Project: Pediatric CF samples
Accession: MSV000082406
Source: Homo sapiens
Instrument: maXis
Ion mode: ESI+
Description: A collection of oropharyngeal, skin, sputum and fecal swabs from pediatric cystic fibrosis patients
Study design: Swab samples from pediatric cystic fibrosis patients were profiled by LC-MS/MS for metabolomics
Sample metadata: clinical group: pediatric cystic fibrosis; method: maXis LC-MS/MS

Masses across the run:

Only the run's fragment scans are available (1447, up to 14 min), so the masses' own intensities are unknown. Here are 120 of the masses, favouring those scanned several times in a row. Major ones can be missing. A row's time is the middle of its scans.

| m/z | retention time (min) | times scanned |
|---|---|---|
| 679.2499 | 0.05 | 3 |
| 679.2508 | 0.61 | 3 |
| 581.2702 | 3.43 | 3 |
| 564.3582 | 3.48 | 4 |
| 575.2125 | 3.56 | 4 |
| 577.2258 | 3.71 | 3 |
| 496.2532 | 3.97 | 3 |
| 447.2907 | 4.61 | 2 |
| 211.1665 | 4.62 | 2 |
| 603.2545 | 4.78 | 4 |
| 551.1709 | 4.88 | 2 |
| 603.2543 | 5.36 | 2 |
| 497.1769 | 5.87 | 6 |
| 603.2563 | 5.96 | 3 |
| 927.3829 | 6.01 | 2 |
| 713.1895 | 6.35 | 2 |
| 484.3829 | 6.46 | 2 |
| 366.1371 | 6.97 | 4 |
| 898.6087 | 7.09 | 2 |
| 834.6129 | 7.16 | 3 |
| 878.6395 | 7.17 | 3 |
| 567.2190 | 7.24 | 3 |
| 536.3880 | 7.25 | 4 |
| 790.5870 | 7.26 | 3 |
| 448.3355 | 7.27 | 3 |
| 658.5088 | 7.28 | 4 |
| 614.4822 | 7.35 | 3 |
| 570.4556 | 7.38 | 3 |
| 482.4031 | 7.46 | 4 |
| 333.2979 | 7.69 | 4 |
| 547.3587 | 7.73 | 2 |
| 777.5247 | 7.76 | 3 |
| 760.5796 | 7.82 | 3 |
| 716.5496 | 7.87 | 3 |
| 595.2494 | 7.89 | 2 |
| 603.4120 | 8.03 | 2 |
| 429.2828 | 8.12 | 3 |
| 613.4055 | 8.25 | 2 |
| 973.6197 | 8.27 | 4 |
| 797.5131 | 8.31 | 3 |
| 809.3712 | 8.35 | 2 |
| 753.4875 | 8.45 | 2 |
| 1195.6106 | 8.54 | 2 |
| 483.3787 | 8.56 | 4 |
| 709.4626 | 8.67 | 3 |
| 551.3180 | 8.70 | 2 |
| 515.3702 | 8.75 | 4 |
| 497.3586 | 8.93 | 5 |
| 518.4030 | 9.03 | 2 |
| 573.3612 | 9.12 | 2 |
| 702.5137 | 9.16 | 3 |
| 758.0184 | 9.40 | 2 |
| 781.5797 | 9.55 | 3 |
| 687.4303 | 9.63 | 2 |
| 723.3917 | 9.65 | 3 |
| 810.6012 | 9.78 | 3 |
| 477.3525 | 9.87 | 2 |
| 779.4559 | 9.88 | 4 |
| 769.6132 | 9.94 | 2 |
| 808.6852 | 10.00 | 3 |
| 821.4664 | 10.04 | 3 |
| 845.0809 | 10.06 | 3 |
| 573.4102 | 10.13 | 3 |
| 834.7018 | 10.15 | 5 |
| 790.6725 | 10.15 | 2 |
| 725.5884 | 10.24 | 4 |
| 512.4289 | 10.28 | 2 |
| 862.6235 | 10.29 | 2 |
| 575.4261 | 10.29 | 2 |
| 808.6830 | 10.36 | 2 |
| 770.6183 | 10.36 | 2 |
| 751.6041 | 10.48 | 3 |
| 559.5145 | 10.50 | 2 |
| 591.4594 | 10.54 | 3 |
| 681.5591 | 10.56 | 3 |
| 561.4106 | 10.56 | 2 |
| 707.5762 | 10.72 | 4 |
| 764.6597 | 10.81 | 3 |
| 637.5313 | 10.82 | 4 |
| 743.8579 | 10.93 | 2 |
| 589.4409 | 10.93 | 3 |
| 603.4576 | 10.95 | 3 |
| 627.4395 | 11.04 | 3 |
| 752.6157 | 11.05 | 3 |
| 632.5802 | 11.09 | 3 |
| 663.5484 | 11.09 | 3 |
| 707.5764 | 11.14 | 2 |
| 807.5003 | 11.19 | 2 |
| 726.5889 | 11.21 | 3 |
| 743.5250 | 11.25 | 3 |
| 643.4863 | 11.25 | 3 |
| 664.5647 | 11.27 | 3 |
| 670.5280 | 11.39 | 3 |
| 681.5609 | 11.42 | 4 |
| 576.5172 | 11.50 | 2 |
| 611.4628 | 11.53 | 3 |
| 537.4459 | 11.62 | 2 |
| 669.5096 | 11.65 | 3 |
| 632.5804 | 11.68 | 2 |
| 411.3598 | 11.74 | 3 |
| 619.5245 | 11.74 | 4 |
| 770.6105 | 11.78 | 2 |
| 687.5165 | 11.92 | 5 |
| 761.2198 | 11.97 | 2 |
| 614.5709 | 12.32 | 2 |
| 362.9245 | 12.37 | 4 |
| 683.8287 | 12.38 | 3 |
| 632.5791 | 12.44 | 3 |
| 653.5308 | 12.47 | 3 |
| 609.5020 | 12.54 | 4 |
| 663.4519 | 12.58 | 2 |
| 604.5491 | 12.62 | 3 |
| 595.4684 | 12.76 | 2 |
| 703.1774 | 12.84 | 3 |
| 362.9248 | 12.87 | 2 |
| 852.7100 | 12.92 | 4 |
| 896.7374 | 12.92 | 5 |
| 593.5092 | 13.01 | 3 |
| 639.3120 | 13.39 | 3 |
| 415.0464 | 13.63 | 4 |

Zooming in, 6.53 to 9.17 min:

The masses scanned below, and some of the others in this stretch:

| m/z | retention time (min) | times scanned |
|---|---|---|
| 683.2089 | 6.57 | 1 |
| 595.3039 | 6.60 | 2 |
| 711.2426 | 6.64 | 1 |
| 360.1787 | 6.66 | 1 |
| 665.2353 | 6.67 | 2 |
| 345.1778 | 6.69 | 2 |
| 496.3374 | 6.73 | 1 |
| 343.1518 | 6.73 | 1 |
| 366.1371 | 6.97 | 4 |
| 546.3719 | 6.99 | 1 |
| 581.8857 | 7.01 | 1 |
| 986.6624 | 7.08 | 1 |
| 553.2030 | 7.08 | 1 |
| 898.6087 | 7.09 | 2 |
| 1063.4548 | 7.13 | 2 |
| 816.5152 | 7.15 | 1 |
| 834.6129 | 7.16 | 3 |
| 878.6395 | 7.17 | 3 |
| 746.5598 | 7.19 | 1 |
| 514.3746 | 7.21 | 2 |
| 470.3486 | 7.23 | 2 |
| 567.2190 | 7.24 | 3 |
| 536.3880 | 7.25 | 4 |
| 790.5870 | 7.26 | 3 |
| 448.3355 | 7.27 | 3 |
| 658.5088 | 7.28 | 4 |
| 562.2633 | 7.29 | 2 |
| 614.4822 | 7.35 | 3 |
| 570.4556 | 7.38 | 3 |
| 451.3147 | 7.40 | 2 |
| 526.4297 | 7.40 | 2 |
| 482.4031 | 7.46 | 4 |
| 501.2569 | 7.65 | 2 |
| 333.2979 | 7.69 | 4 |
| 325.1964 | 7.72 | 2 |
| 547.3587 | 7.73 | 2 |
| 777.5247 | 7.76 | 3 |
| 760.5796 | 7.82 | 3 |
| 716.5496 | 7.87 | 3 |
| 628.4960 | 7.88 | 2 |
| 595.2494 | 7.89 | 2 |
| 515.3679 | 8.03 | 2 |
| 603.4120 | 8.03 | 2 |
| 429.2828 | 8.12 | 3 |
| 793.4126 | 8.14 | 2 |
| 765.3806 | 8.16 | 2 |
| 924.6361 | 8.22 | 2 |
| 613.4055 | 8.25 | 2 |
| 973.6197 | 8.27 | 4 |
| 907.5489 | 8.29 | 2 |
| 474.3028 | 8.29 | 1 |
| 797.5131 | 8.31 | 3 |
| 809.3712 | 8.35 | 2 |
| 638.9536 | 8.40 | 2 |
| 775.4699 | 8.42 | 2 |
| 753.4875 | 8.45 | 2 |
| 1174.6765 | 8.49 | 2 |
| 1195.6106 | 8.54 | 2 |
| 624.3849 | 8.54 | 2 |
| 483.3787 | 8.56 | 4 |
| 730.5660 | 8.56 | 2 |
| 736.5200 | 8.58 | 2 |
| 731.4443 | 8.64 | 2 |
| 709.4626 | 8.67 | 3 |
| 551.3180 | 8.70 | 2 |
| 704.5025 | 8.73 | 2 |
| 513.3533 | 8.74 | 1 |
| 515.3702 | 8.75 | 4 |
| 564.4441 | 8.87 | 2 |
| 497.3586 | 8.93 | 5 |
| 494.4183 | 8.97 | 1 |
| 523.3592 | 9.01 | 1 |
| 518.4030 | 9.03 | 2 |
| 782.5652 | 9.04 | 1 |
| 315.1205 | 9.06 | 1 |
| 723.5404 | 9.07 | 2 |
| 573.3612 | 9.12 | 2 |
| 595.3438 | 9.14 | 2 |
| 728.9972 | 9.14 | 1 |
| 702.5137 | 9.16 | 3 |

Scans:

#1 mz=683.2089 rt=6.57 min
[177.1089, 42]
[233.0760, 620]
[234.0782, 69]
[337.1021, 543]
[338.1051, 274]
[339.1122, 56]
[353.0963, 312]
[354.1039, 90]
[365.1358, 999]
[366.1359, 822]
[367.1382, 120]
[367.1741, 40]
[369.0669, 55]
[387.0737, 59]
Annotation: Ion formula probably C36H36NaO12+. This ion alone may not settle the call. (p = 0.74).
Peak formulas, by exact mass: m/z 337.1021 C18H18NaO5+

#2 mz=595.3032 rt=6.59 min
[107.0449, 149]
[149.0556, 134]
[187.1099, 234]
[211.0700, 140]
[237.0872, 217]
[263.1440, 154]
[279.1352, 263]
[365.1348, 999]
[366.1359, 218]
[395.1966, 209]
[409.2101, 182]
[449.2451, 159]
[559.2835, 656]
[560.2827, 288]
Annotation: Ion formula probably C38H43O6+. A better scan would help confirm this.

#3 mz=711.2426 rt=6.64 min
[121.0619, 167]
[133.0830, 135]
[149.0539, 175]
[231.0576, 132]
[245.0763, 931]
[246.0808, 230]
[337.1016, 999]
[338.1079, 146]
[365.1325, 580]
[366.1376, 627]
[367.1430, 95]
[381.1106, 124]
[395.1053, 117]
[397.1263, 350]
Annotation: Ion formula probably C38H40NaO12+. A better scan would help confirm this. (p = 0.70).
Peak formulas, by exact mass: m/z 121.0619 C6H10NaO+; m/z 365.1325 C29H17+

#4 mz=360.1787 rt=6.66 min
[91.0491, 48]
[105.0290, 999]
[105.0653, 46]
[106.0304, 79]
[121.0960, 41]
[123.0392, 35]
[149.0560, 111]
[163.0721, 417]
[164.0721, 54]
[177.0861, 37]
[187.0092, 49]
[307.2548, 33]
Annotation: Ion formula C20H26NO5+; adduct and structure open. A better scan would help confirm this. Much of the strong signal is not assigned to this ion.

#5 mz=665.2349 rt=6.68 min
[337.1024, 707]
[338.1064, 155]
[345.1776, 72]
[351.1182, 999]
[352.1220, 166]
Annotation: Formula candidates: C25H42N2NaO17+ 0.08. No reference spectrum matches.

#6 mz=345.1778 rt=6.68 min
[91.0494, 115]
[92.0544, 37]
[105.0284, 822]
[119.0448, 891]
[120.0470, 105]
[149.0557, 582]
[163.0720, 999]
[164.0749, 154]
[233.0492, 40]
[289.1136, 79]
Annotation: Ion formula probably C19H25N2O4+. (p = 0.74).
Peak formulas, by exact mass: m/z 91.0494 C2H7N2O2+; m/z 105.0284 C2H5N2O3+; m/z 119.0448 C3H7N2O3+; m/z 149.0557 C4H9N2O4+

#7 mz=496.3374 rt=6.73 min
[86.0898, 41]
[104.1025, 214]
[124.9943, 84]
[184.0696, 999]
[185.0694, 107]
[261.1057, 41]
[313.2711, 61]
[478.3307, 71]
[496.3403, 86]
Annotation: Ion formula C24H51NO7P+; adduct and structure open.

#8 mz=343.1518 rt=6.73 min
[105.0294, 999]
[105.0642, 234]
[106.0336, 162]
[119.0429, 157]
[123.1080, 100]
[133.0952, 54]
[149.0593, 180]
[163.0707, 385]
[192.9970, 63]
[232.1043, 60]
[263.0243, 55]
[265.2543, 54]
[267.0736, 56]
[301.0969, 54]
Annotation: Ion formula probably C20H23O5+. Much of the strong signal is not assigned to this ion.

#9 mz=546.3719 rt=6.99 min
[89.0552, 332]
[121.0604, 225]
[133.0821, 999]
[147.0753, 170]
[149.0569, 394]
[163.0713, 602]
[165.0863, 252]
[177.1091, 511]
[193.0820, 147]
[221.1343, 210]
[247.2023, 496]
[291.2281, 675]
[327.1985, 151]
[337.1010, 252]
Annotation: By mass alone: 147.0753 C5H11N2O3+. No formula scored well. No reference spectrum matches.

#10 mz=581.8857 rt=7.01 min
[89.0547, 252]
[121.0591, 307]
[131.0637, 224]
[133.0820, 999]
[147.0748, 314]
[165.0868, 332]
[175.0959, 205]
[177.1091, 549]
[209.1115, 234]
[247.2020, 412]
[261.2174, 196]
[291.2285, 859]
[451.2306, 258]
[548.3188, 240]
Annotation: No formula scored well. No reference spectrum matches.

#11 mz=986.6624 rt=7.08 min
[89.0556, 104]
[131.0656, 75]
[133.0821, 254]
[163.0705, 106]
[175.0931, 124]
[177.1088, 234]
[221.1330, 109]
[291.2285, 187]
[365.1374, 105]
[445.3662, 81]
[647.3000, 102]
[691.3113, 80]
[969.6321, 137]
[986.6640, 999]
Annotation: Ion formula probably C49H96NO18+. A better scan would help confirm this.

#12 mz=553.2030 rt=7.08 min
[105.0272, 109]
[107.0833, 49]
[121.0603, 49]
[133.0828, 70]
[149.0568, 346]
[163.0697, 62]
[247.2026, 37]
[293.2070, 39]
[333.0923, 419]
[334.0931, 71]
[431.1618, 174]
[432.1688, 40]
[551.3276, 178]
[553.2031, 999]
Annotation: Ion formula probably C28H34NaO10+. A better scan would help confirm this. (p = 0.78).
Peak formulas, by exact mass: m/z 149.0568 C7H10NaO2+; m/z 333.0923 C15H18NaO7+; m/z 553.2031 C28H34NaO10+ (precursor)

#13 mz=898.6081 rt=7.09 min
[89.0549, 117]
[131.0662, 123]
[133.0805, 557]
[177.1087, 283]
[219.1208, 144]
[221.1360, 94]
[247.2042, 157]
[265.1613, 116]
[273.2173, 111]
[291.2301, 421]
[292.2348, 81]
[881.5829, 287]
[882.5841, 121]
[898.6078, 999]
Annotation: Ion formula probably C45H88NO16+. A better scan would help confirm this.

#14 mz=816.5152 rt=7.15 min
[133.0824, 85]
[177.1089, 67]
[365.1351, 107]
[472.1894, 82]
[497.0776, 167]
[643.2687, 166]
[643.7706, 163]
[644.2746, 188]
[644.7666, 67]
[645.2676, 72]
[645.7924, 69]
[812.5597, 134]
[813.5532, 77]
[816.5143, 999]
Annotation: Ion formula probably C46H75NO9P+. A better scan would help confirm this.

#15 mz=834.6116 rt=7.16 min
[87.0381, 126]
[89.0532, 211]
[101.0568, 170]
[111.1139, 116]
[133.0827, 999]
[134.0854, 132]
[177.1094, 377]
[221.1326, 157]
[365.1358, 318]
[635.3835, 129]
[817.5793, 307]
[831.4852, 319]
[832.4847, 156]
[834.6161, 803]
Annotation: Ion formula probably C41H88NO15+. A better scan would help confirm this. Much of the strong signal is not assigned to this ion.

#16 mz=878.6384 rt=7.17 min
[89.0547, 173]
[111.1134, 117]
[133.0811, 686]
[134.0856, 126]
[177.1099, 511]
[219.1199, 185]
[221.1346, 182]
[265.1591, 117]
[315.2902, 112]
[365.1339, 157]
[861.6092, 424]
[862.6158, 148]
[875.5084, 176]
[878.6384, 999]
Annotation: Ion formula probably C43H92NO16+.

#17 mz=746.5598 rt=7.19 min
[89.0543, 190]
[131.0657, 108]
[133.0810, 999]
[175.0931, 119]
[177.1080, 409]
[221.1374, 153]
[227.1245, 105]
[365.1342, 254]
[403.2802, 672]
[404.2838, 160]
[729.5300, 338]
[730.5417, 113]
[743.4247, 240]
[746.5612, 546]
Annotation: Ion formula probably C37H80NO13+. A better scan would help confirm this. Much of the strong signal is not assigned to this ion.

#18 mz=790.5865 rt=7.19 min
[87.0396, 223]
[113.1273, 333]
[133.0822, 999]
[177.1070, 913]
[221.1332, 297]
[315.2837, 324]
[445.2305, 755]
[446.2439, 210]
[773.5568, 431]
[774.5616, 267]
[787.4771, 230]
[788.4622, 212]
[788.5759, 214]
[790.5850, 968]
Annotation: Ion formula probably C39H84NO14+. A better scan would help confirm this. Much of the strong signal is not assigned to this ion.

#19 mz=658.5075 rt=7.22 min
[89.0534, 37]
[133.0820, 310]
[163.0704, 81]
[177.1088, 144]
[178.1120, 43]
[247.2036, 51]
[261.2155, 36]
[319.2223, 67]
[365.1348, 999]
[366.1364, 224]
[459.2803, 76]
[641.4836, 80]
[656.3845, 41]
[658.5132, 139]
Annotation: Ion formula C33H72NO11+; adduct and structure open. A better scan would help confirm this. Much of the strong signal is not assigned to this ion.

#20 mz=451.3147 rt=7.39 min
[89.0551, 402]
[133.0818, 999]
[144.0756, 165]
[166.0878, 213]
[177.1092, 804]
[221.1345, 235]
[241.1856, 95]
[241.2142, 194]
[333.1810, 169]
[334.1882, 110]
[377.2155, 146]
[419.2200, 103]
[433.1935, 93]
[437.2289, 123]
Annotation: By mass alone: 144.0756 C5H10N3O2+. No formula scored well. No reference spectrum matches.

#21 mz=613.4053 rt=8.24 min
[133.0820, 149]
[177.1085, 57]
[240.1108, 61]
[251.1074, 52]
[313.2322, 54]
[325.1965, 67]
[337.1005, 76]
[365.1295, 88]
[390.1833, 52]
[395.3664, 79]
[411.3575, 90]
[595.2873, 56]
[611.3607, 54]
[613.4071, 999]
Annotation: Ion formula probably C35H58NaO7+. A better scan would help confirm this.

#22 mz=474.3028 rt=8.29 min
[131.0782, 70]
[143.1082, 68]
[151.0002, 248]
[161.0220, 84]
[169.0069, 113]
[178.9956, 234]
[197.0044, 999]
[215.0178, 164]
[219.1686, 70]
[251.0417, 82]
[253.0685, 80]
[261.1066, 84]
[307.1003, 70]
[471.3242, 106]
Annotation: Ion formula probably C24H44NO8+. A better scan would help confirm this. Much of the strong signal is not assigned to this ion.

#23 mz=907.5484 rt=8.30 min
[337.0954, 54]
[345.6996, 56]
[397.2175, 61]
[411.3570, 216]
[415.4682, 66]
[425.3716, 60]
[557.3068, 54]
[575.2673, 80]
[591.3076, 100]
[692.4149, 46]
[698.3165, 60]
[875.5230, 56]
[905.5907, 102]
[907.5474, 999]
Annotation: Neutral losses: CH4O to 875.5230. No formula scored well. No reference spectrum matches.

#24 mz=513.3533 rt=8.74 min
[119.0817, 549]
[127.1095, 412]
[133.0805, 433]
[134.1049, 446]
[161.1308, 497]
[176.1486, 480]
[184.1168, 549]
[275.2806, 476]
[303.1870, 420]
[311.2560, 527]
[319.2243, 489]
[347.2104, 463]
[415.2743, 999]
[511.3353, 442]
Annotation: Ion formula probably C30H50NaO5+. A better scan would help confirm this. Much of the strong signal is not assigned to this ion.

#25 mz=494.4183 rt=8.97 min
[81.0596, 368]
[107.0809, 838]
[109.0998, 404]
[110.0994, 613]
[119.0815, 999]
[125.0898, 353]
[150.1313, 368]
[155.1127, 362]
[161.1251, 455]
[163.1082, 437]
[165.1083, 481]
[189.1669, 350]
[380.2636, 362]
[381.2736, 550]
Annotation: Ion formula probably C30H56NO4+. Much of the strong signal is not assigned to this ion.

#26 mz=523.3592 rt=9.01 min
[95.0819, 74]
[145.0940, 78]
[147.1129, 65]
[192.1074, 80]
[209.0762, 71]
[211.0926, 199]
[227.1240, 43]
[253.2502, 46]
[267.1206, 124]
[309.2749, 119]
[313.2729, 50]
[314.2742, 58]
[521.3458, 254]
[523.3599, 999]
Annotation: Ion formula probably C28H52NaO7+. A better scan would help confirm this.

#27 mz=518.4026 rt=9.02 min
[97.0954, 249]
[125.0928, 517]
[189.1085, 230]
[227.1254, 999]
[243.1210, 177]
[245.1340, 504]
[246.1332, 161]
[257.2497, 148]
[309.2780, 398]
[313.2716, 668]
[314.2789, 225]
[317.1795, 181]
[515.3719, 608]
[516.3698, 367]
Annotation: Ion formula probably C28H56NO7+. Much of the strong signal is not assigned to this ion.

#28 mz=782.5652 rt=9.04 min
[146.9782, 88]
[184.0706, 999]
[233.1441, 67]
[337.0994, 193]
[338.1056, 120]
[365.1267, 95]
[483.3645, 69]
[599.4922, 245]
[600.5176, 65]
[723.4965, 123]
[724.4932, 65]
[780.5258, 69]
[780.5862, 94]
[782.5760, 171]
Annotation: Ion formula probably C44H81NO8P+.

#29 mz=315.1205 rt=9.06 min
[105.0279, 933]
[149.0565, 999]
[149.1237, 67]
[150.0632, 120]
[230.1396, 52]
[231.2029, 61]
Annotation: Ion formula C18H19O5+; adduct and structure open. A better scan would help confirm this. Much of the strong signal is not assigned to this ion.

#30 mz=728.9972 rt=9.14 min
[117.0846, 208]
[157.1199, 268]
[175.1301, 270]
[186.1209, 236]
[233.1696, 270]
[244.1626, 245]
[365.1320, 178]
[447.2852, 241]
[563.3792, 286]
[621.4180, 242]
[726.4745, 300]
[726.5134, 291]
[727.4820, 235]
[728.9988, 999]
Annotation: No formula scored well. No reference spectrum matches.

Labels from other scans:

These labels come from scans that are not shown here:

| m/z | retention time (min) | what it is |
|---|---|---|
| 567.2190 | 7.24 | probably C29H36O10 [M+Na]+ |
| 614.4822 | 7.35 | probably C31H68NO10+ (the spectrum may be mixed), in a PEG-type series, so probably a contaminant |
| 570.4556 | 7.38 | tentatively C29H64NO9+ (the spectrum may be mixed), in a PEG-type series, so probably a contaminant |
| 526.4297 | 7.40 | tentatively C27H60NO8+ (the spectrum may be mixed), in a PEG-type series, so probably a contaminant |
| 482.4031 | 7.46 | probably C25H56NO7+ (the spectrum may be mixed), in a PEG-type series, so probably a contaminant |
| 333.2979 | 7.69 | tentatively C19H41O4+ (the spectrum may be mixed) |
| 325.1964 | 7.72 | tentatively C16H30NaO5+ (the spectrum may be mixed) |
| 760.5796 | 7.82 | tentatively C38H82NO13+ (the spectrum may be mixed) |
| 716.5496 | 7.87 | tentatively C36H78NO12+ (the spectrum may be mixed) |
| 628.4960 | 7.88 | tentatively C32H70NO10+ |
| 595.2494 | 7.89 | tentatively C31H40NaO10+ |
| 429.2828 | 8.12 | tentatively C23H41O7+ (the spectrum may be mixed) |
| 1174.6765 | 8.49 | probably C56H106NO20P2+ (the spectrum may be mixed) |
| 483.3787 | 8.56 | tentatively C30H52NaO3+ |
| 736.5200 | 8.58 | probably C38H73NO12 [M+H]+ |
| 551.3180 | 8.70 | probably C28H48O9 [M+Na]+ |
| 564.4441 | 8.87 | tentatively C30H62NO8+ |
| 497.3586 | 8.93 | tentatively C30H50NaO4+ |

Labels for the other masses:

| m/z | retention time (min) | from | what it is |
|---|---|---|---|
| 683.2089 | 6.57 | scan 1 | tentatively C36H36NaO12+ |
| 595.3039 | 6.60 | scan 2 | tentatively C38H43O6+ |
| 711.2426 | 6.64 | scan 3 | tentatively C38H40NaO12+ |
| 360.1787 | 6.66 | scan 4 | probably C20H26NO5+ (the spectrum may be mixed) |
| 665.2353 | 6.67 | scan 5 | no label |
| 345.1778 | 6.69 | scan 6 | tentatively C19H25N2O4+ |
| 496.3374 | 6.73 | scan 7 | probably C24H51NO7P+ |
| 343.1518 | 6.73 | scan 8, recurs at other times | tentatively C20H23O5+ (the spectrum may be mixed) (perhaps background, or a peak's tail) |
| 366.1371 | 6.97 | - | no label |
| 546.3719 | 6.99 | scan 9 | no label |
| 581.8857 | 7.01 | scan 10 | no label |
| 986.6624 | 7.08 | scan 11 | tentatively C49H96NO18+ |
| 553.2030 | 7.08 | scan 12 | tentatively C28H34NaO10+ |
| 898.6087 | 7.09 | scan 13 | tentatively C45H88NO16+ |
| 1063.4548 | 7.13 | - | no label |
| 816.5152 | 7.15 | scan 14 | tentatively C46H75NO9P+ |
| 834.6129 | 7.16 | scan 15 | tentatively C41H88NO15+ (the spectrum may be mixed), in a PEG-type series, so probably a contaminant |
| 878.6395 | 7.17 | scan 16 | tentatively C43H92NO16+, in a PEG-type series, so probably a contaminant |
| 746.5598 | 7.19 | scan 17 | tentatively C37H80NO13+ (the spectrum may be mixed), in a PEG-type series, so probably a contaminant |
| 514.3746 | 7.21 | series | likely an ethoxylated polymer, one of a series 44.026 Da apart in neutral mass |
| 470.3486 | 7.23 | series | likely an ethoxylated polymer, one of a series 44.026 Da apart in neutral mass |
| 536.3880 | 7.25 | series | likely an ethoxylated polymer, one of a series 44.026 Da apart in neutral mass |
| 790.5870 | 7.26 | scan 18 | tentatively C39H84NO14+ (the spectrum may be mixed), in a PEG-type series, so probably a contaminant |
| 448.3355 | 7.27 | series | likely an ethoxylated polymer, one of a series 44.026 Da apart in neutral mass |
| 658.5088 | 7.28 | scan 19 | probably C33H72NO11+ (the spectrum may be mixed), in a PEG-type series, so probably a contaminant |
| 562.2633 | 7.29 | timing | probably [M+NH4]+ of the molecule that gives 567.2190 (C29H36O10) |
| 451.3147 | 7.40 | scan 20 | no label |
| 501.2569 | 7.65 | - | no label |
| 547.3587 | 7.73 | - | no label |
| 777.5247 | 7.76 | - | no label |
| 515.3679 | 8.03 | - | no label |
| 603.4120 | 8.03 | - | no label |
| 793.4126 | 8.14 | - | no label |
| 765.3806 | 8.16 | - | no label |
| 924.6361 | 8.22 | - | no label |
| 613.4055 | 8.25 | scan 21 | tentatively C35H58NaO7+ |
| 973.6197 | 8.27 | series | likely an ethoxylated polymer, one of a series 44.026 Da apart in neutral mass |
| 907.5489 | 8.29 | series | likely an ethoxylated polymer, one of a series 44.026 Da apart in neutral mass |
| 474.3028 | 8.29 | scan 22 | tentatively C24H44NO8+ (the spectrum may be mixed) |
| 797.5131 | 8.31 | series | likely an ethoxylated polymer, one of a series 44.026 Da apart in neutral mass |
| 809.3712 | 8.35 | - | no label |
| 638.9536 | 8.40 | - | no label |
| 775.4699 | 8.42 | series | likely an ethoxylated polymer, one of a series 44.026 Da apart in neutral mass |
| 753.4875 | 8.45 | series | likely an ethoxylated polymer, one of a series 44.026 Da apart in neutral mass |
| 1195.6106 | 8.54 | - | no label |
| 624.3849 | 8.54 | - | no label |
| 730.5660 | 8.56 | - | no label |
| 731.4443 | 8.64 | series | likely an ethoxylated polymer, one of a series 44.026 Da apart in neutral mass |
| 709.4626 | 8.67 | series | likely an ethoxylated polymer, one of a series 44.026 Da apart in neutral mass |
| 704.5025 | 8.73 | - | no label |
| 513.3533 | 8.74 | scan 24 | tentatively C30H50NaO5+ (the spectrum may be mixed) |
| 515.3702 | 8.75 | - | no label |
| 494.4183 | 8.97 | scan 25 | tentatively C30H56NO4+ (the spectrum may be mixed) |
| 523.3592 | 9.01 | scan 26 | tentatively C28H52NaO7+ |
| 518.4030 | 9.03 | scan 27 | tentatively C28H56NO7+ (the spectrum may be mixed) |
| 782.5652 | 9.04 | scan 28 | tentatively C44H81NO8P+ |
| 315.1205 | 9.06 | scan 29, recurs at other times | probably C18H19O5+ (the spectrum may be mixed) (perhaps background, or a peak's tail) |
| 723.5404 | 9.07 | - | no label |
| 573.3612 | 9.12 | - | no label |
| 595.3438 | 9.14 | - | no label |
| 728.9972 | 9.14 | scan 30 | no label |
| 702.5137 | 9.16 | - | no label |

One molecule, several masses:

- At 7.24 min, 2 masses probably come from one molecule, C29H36O10: 567.2190 [M+Na]+ and 562.2633 [M+NH4]+.